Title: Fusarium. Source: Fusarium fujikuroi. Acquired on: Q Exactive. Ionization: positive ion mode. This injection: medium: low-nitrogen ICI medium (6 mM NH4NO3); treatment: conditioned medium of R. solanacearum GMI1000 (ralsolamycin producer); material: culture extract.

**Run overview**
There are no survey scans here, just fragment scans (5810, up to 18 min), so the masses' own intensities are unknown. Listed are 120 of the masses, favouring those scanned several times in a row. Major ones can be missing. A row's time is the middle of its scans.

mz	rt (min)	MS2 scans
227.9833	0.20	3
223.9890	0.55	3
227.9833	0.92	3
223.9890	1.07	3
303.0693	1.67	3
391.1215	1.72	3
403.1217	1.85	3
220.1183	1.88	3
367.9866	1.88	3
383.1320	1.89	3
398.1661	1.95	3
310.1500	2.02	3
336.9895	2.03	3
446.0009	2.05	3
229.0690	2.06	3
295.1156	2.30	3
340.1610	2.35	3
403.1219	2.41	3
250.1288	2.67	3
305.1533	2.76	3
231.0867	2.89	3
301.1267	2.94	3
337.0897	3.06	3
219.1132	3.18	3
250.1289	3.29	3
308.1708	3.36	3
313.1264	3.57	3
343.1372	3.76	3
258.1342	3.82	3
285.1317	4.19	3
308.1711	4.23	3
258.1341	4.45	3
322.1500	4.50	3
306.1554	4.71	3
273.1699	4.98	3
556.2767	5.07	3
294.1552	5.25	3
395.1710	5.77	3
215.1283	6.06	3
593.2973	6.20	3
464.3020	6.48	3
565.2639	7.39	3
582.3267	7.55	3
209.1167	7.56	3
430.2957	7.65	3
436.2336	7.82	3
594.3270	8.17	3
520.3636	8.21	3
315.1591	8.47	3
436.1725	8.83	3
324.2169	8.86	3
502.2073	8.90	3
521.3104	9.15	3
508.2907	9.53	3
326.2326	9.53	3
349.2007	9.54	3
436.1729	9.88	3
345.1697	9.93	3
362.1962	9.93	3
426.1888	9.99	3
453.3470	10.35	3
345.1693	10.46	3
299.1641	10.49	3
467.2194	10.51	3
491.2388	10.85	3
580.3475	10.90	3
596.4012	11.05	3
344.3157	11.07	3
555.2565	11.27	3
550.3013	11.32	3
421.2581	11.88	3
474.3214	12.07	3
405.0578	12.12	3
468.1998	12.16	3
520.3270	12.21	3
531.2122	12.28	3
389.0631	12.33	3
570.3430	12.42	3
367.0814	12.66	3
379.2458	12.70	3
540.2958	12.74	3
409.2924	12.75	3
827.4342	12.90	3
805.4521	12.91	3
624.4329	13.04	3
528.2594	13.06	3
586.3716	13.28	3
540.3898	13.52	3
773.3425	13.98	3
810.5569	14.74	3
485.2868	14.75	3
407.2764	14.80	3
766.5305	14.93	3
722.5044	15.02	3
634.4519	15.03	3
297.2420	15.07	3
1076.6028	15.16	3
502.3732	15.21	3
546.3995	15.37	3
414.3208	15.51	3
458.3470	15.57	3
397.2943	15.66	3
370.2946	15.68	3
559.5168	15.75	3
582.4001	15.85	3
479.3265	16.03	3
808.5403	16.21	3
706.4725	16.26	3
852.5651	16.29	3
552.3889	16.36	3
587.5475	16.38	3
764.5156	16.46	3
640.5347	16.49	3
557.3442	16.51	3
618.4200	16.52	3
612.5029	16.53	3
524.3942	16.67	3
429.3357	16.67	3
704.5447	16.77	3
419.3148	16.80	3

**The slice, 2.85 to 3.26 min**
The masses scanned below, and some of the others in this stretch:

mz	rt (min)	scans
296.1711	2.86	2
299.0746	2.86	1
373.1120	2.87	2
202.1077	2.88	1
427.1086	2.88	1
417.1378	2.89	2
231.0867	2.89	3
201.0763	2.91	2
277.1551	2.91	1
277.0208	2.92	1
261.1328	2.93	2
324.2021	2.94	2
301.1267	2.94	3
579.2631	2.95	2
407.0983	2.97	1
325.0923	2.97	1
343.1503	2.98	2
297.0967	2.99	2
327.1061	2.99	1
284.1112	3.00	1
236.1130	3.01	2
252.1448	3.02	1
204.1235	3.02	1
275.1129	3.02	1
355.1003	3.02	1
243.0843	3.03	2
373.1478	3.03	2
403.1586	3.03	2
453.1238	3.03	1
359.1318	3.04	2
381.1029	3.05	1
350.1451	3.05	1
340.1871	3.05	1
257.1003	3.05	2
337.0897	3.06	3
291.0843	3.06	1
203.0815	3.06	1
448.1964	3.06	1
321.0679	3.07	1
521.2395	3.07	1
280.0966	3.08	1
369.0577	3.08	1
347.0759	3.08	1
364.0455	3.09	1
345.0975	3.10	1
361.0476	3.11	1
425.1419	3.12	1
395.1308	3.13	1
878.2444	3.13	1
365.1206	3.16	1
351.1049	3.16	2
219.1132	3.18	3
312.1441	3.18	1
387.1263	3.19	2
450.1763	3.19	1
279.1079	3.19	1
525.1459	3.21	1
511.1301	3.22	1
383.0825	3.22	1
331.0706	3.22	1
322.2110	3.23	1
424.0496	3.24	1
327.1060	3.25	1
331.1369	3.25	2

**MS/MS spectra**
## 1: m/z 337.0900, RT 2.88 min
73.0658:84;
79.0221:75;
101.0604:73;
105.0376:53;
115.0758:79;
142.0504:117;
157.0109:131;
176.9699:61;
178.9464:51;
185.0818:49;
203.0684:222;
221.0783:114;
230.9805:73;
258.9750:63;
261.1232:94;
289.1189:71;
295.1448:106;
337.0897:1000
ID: Low-mass fragments fit 142.0504 C6H8NO3+, 115.0758 C6H11O2+, 101.0604 C5H9O2+, 73.0658 C4H9O+.

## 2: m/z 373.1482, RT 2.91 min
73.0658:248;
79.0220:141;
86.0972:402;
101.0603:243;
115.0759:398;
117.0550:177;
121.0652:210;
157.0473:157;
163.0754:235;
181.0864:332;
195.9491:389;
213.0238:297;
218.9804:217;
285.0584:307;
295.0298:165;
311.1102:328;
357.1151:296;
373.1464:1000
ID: Low-mass fragments fit 117.0550 C5H9O3+, 115.0759 C6H11O2+, 101.0603 C5H9O2+, 86.0972 C5H12N+, 73.0658 C4H9O+. Commonly read as 86.0972 (leucine or isoleucine immonium), though other structures fit.

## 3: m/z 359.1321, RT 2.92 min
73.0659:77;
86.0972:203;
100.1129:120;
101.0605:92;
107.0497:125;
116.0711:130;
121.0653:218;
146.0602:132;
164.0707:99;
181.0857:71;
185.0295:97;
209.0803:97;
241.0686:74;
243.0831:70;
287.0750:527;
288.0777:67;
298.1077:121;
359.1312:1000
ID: Reads as metal adduct ion. (p = 0.53)

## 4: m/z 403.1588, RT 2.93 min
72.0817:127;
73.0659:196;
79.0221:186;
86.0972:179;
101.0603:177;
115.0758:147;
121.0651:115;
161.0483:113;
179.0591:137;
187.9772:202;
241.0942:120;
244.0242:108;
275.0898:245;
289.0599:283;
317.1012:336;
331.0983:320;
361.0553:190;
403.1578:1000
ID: Low-mass fragments fit 115.0758 C6H11O2+, 101.0603 C5H9O2+, 86.0972 C5H12N+, 72.0817 C4H10N+. Commonly read as 86.0972 (leucine or isoleucine immonium), though other structures fit.

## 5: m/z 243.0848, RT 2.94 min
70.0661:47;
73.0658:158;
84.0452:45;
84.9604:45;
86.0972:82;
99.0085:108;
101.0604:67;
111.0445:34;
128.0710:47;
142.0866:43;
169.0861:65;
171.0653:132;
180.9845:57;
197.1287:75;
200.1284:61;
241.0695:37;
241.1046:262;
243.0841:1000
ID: Losses from the precursor: C2H2O3 to 169.0861. Low-mass fragments fit 111.0445 C6H7O2+, 101.0604 C5H9O2+, 84.0452 C4H6NO+, 73.0658 C4H9O+, 70.0661 C4H8N+. Commonly read as 84.0452 (glutamate or glutamine fragment), 70.0661 (proline immonium), though other structures fit.

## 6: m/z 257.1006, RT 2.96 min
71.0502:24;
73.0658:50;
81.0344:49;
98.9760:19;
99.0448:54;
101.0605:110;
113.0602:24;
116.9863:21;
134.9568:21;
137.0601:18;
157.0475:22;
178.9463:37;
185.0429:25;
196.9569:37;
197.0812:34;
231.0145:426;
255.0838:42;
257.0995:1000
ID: Low-mass fragments fit 113.0602 C6H9O2+, 101.0605 C5H9O2+, 99.0448 C5H7O2+, 81.0344 C5H5O+, 73.0658 C4H9O+, 71.0502 C4H7O+.

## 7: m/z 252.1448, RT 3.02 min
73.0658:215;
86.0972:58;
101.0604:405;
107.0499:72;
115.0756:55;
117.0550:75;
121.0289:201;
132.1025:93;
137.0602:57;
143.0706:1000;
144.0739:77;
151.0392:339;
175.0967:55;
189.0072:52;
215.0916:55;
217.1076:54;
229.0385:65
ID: Likely formula C10H18O6 ([M+NH4]+, ion C10H22NO6+). This scan alone may not settle the call. (p = 0.79).
Candidates for C10H18O6 [M+NH4]+, with the chance of each:
- 7-(2,3-dihydroxypropoxy)-7-oxoheptanoic acid, O=C(O)CCCCCC(=O)OCC(O)CO (in silico), p=0.09
- O=C(O)CCCCCC(=O)OC(CO)CO (in silico), p=0.03
- not listed, p=0.88
Annotated peaks:
- 217.1076 C10H17O5+
- 175.0967 C8H15O4+
- 143.0706 C7H11O3+
- 137.0602 C8H9O2+
- 121.0289 C7H5O2+
- 117.0550 C5H9O3+
- 115.0756 C6H11O2+
- 107.0499 C7H7O+
- 101.0604 C5H9O2+
- 73.0658 C4H9O+

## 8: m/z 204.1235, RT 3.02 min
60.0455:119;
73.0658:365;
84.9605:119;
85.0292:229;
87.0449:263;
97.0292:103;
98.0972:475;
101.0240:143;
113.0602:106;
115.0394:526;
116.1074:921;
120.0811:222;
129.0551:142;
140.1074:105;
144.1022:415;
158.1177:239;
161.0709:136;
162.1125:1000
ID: Ion formula C9H18NO4+; adduct and structure open. (p = 1.00).
Annotated peaks:
- 162.1125 C7H16NO3+
- 158.1177 C8H16NO2+
- 144.1022 C7H14NO2+
- 140.1074 C8H14NO+
- 129.0551 C6H9O3+
- 120.0811 C8H10N+
- 116.1074 C6H14NO+
- 115.0394 C5H7O3+
- 113.0602 C6H9O2+
- 101.0240 C4H5O3+
- 98.0972 C6H12N+
- 97.0292 C5H5O2+
- 87.0449 C4H7O2+
- 85.0292 C4H5O2+
- 73.0658 C4H9O+
- 60.0455 C2H6NO+

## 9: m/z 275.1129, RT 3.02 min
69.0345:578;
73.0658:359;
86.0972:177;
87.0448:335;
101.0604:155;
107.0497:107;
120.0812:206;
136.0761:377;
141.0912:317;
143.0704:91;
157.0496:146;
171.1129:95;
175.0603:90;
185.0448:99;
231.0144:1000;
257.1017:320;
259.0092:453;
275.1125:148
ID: Low-mass fragments fit 120.0812 C8H10N+, 107.0497 C7H7O+, 101.0604 C5H9O2+, 87.0448 C4H7O2+, 86.0972 C5H12N+, 73.0658 C4H9O+, 69.0345 C4H5O+. Commonly read as 120.0812 (phenylalanine immonium), 86.0972 (leucine or isoleucine immonium), though other structures fit.

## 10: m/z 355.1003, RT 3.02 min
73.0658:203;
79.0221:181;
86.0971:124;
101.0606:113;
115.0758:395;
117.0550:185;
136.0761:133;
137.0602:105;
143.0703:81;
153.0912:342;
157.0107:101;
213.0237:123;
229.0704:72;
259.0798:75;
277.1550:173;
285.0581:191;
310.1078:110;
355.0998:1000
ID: Low-mass fragments fit 117.0550 C5H9O3+, 115.0758 C6H11O2+, 101.0606 C5H9O2+, 86.0971 C5H12N+, 73.0658 C4H9O+. Commonly read as 86.0971 (leucine or isoleucine immonium), though other structures fit.

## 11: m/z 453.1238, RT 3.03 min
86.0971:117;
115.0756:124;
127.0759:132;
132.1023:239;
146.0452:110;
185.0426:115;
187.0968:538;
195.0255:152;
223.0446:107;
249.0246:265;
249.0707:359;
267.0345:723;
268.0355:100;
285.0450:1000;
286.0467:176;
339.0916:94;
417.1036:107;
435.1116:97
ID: Candidate ion formulas, none certain: C20H26N2O6PS+, score 0.14. Losses from the precursor: 2 H2O to 417.1036. Low-mass fragments fit 127.0759 C7H11O2+, 86.0971 C5H12N+.

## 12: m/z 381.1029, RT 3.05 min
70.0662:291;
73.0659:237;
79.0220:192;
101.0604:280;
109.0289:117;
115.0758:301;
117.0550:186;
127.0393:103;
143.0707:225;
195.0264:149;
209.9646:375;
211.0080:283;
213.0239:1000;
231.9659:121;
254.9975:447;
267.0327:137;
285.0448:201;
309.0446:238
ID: Low-mass fragments fit 117.0550 C5H9O3+, 115.0758 C6H11O2+, 109.0289 C6H5O2+, 101.0604 C5H9O2+, 73.0659 C4H9O+, 70.0662 C4H8N+. Commonly read as 70.0662 (proline immonium), though other structures fit.

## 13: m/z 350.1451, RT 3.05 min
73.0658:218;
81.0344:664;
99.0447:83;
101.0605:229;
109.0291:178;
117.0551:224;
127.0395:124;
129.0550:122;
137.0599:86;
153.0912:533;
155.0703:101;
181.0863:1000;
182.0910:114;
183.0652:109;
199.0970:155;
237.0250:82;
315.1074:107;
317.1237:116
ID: Candidate ion formulas, none certain: C14H24NO9+, score 0.73. If C14H24NO9+: assigned product ions: 315.1074 C14H19O8+, 237.0250 C7H9O9+, 199.0970 C10H15O4+, 183.0652 C9H11O4+, 181.0863 C10H13O3+, 155.0703 C8H11O3+, 153.0912 C9H13O2+, 137.0599 C8H9O2+, 129.0550 C6H9O3+, 127.0395 C6H7O3+, 117.0551 C5H9O3+, 109.0291 C6H5O2+, 101.0605 C5H9O2+, 99.0447 C5H7O2+, 81.0344 C5H5O+, 73.0658 C4H9O+.

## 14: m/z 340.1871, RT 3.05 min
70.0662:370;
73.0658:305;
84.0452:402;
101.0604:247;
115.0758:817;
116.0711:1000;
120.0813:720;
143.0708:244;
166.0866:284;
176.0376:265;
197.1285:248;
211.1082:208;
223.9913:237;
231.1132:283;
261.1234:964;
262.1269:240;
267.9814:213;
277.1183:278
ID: Candidate ion formulas, none certain: C16H26N3O5+, score 0.15. Low-mass fragments fit 143.0708 C7H11O3+, 120.0813 C8H10N+, 116.0711 C5H10NO2+, 115.0758 C6H11O2+, 101.0604 C5H9O2+, 84.0452 C4H6NO+, 73.0658 C4H9O+, 70.0662 C4H8N+. Commonly read as 120.0813 (phenylalanine immonium), 84.0452 (glutamate or glutamine fragment), 70.0662 (proline immonium), though other structures fit.

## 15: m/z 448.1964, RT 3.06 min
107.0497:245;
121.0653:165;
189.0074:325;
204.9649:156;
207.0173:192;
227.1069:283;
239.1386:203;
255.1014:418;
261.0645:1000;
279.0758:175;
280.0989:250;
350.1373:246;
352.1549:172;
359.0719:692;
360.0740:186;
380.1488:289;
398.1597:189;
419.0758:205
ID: Ion formula probably C23H30NO8+. (p = 0.58).
Annotated peaks:
- 398.1597 C22H24NO6+
- 380.1488 C22H22NO5+
- 352.1549 C21H22NO4+
- 350.1373 C18H22O7+•
- 279.0758 C13H13NO6+•
- 261.0645 C13H11NO5+•
- 255.1014 C16H15O3+
- 227.1069 C15H15O2+
- 207.0173 C9H5NO5+•
- 107.0497 C7H7O+

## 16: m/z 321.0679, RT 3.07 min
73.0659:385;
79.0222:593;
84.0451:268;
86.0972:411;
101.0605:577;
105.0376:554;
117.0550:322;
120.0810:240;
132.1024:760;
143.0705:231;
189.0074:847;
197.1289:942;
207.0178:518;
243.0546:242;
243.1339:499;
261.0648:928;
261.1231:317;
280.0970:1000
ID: Low-mass fragments fit 120.0810 C8H10N+, 117.0550 C5H9O3+, 101.0605 C5H9O2+, 86.0972 C5H12N+, 84.0451 C4H6NO+, 73.0659 C4H9O+. Commonly read as 120.0810 (phenylalanine immonium), 86.0972 (leucine or isoleucine immonium), 84.0451 (glutamate or glutamine fragment), though other structures fit.

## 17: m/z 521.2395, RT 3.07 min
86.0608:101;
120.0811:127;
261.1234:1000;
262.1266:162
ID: Ion formula C28H33N4O6+; adduct and structure open. (p = 1.00). Class: Carboxylic acids and derivatives.
Annotated peaks:
- 261.1234 C14H17N2O3+
- 120.0811 C8H10N+
- 86.0608 C4H8NO+

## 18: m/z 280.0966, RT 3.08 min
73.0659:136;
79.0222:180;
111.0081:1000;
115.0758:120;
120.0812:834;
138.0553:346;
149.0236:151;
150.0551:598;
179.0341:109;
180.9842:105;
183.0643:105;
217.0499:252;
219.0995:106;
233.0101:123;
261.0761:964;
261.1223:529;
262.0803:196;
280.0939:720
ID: Low-mass fragments fit 120.0812 C8H10N+, 115.0758 C6H11O2+, 111.0081 C5H3O3+, 73.0659 C4H9O+. Commonly read as 120.0812 (phenylalanine immonium), though other structures fit.

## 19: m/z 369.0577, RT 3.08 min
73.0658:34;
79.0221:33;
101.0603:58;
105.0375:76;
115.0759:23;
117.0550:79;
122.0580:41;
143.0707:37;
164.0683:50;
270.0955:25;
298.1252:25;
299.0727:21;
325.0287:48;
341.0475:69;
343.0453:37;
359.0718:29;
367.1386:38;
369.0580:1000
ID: Low-mass fragments fit 117.0550 C5H9O3+, 115.0759 C6H11O2+, 101.0603 C5H9O2+, 73.0658 C4H9O+.

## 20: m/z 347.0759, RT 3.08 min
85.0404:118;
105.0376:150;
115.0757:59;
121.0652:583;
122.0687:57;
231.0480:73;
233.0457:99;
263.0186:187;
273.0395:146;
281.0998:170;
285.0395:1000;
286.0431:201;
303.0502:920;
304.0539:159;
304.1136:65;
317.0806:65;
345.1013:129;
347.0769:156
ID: Likely formula C17H14O8 ([M+H]+, ion C17H15O8+). (p = 0.84).
Annotated peaks:
- 347.0769 C17H15O8+ precursor
- 303.0502 C15H11O7+
- 285.0395 C15H9O6+
- 273.0395 C14H9O6+
- 263.0186 C12H7O7+
- 233.0457 C12H9O5+

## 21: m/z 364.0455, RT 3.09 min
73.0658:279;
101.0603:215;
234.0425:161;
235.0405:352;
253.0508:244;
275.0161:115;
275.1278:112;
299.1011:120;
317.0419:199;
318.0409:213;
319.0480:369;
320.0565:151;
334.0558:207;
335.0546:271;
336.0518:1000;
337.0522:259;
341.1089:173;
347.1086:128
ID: Reads as metal adduct ion. (p = 0.51)

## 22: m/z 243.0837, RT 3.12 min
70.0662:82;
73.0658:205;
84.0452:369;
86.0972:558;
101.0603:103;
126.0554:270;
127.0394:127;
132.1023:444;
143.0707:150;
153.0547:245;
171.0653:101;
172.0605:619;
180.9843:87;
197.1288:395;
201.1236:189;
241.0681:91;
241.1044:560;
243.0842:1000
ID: Low-mass fragments fit 126.0554 C6H8NO2+, 101.0603 C5H9O2+, 73.0658 C4H9O+.

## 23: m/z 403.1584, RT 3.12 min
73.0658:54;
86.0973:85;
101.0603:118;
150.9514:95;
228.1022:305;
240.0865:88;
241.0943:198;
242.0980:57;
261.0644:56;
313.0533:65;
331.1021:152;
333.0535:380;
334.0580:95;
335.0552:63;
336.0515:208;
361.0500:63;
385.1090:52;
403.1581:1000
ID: Likely calcium adduct ion: CaC16H31N2O5S+. (p = 0.50)

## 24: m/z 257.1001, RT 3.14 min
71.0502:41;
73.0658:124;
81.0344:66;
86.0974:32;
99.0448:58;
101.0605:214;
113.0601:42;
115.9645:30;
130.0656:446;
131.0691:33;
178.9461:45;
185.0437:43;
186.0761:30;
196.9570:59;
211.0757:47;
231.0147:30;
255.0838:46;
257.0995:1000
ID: Appears at about the same time as scan 7, and together they fit one molecule, C10H18O6, as [M+NH4]+ there and [M+Na]+ here. That would make the ion C10H18NaO6+.

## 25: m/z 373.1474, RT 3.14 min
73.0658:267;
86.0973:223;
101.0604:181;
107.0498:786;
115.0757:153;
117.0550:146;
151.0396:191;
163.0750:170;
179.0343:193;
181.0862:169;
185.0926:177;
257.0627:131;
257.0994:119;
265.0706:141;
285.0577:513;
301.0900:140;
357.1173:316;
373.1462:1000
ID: Low-mass fragments fit 117.0550 C5H9O3+, 107.0498 C7H7O+, 101.0604 C5H9O2+, 86.0973 C5H12N+, 73.0658 C4H9O+. Commonly read as 86.0973 (leucine or isoleucine immonium), though other structures fit.

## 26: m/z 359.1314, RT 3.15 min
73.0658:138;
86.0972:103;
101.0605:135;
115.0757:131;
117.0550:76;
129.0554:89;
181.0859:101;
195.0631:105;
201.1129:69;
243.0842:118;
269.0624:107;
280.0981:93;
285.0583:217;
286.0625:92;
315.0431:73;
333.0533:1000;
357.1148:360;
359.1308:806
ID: Low-mass fragments fit 129.0554 C6H9O3+, 117.0550 C5H9O3+, 115.0757 C6H11O2+, 101.0605 C5H9O2+, 86.0972 C5H12N+, 73.0658 C4H9O+.

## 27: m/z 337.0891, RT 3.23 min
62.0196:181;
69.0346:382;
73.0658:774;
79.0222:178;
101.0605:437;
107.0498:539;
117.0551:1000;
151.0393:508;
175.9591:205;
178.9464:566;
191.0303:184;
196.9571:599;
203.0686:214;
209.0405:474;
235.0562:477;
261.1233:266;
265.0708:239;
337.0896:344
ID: Low-mass fragments fit 117.0551 C5H9O3+, 107.0498 C7H7O+, 101.0605 C5H9O2+, 73.0658 C4H9O+, 69.0346 C4H5O+.

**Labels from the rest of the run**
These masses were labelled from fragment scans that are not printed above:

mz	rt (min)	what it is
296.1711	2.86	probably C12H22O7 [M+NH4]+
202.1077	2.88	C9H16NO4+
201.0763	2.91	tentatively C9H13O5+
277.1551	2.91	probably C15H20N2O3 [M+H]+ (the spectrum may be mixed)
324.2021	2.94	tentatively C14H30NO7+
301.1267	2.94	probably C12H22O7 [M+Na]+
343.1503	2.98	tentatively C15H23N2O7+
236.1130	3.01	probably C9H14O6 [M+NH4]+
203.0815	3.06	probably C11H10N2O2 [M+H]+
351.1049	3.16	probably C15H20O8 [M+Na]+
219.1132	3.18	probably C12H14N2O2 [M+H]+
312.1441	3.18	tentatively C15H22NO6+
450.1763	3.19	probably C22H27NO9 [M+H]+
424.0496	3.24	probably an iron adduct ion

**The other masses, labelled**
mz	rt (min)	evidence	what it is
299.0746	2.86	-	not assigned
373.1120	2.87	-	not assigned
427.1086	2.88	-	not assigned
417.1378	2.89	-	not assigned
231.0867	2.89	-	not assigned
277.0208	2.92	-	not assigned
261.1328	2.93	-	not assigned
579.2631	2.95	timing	probably [2M+Na]+ of the molecule that gives 301.1267 (C12H22O7)
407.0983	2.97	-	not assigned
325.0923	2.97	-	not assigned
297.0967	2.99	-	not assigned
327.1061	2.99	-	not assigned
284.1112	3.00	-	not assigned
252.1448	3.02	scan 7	probably C10H18O6 [M+NH4]+
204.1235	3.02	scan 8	C9H18NO4+
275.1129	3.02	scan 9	not assigned
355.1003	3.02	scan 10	not assigned
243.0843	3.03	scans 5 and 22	not assigned
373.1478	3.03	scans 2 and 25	not assigned
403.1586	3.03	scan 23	probably a calcium adduct ion
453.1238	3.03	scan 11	not assigned
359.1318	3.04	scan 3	probably a metal adduct ion
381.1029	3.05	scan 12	not assigned
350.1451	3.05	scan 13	not assigned
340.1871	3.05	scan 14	not assigned
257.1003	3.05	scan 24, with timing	probably [M+Na]+ of the molecule that gives 252.1448 (C10H18O6)
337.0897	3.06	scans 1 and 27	not assigned
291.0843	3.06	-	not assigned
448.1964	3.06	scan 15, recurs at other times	tentatively C23H30NO8+ (perhaps background, or a peak's tail)
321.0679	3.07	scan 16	not assigned
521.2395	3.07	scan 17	C28H33N4O6+
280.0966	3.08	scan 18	not assigned
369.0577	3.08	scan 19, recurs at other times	not assigned (perhaps background, or a peak's tail)
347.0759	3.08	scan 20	probably C17H14O8 [M+H]+
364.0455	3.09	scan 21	probably a metal adduct ion
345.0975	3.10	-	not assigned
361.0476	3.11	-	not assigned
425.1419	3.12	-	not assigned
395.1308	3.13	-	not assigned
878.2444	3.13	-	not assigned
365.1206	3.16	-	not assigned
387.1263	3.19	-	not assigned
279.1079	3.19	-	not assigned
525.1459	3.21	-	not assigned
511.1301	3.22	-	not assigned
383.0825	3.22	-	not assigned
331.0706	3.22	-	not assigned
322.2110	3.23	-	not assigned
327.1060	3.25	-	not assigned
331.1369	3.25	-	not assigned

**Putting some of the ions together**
- At 2.94 min, 2 masses probably come from one molecule, C12H22O7: 301.1267 [M+Na]+ and 579.2631 [2M+Na]+.
- At 3.02 min, 2 masses probably come from one molecule, C10H18O6: 252.1448 [M+NH4]+ and 257.1003 [M+Na]+.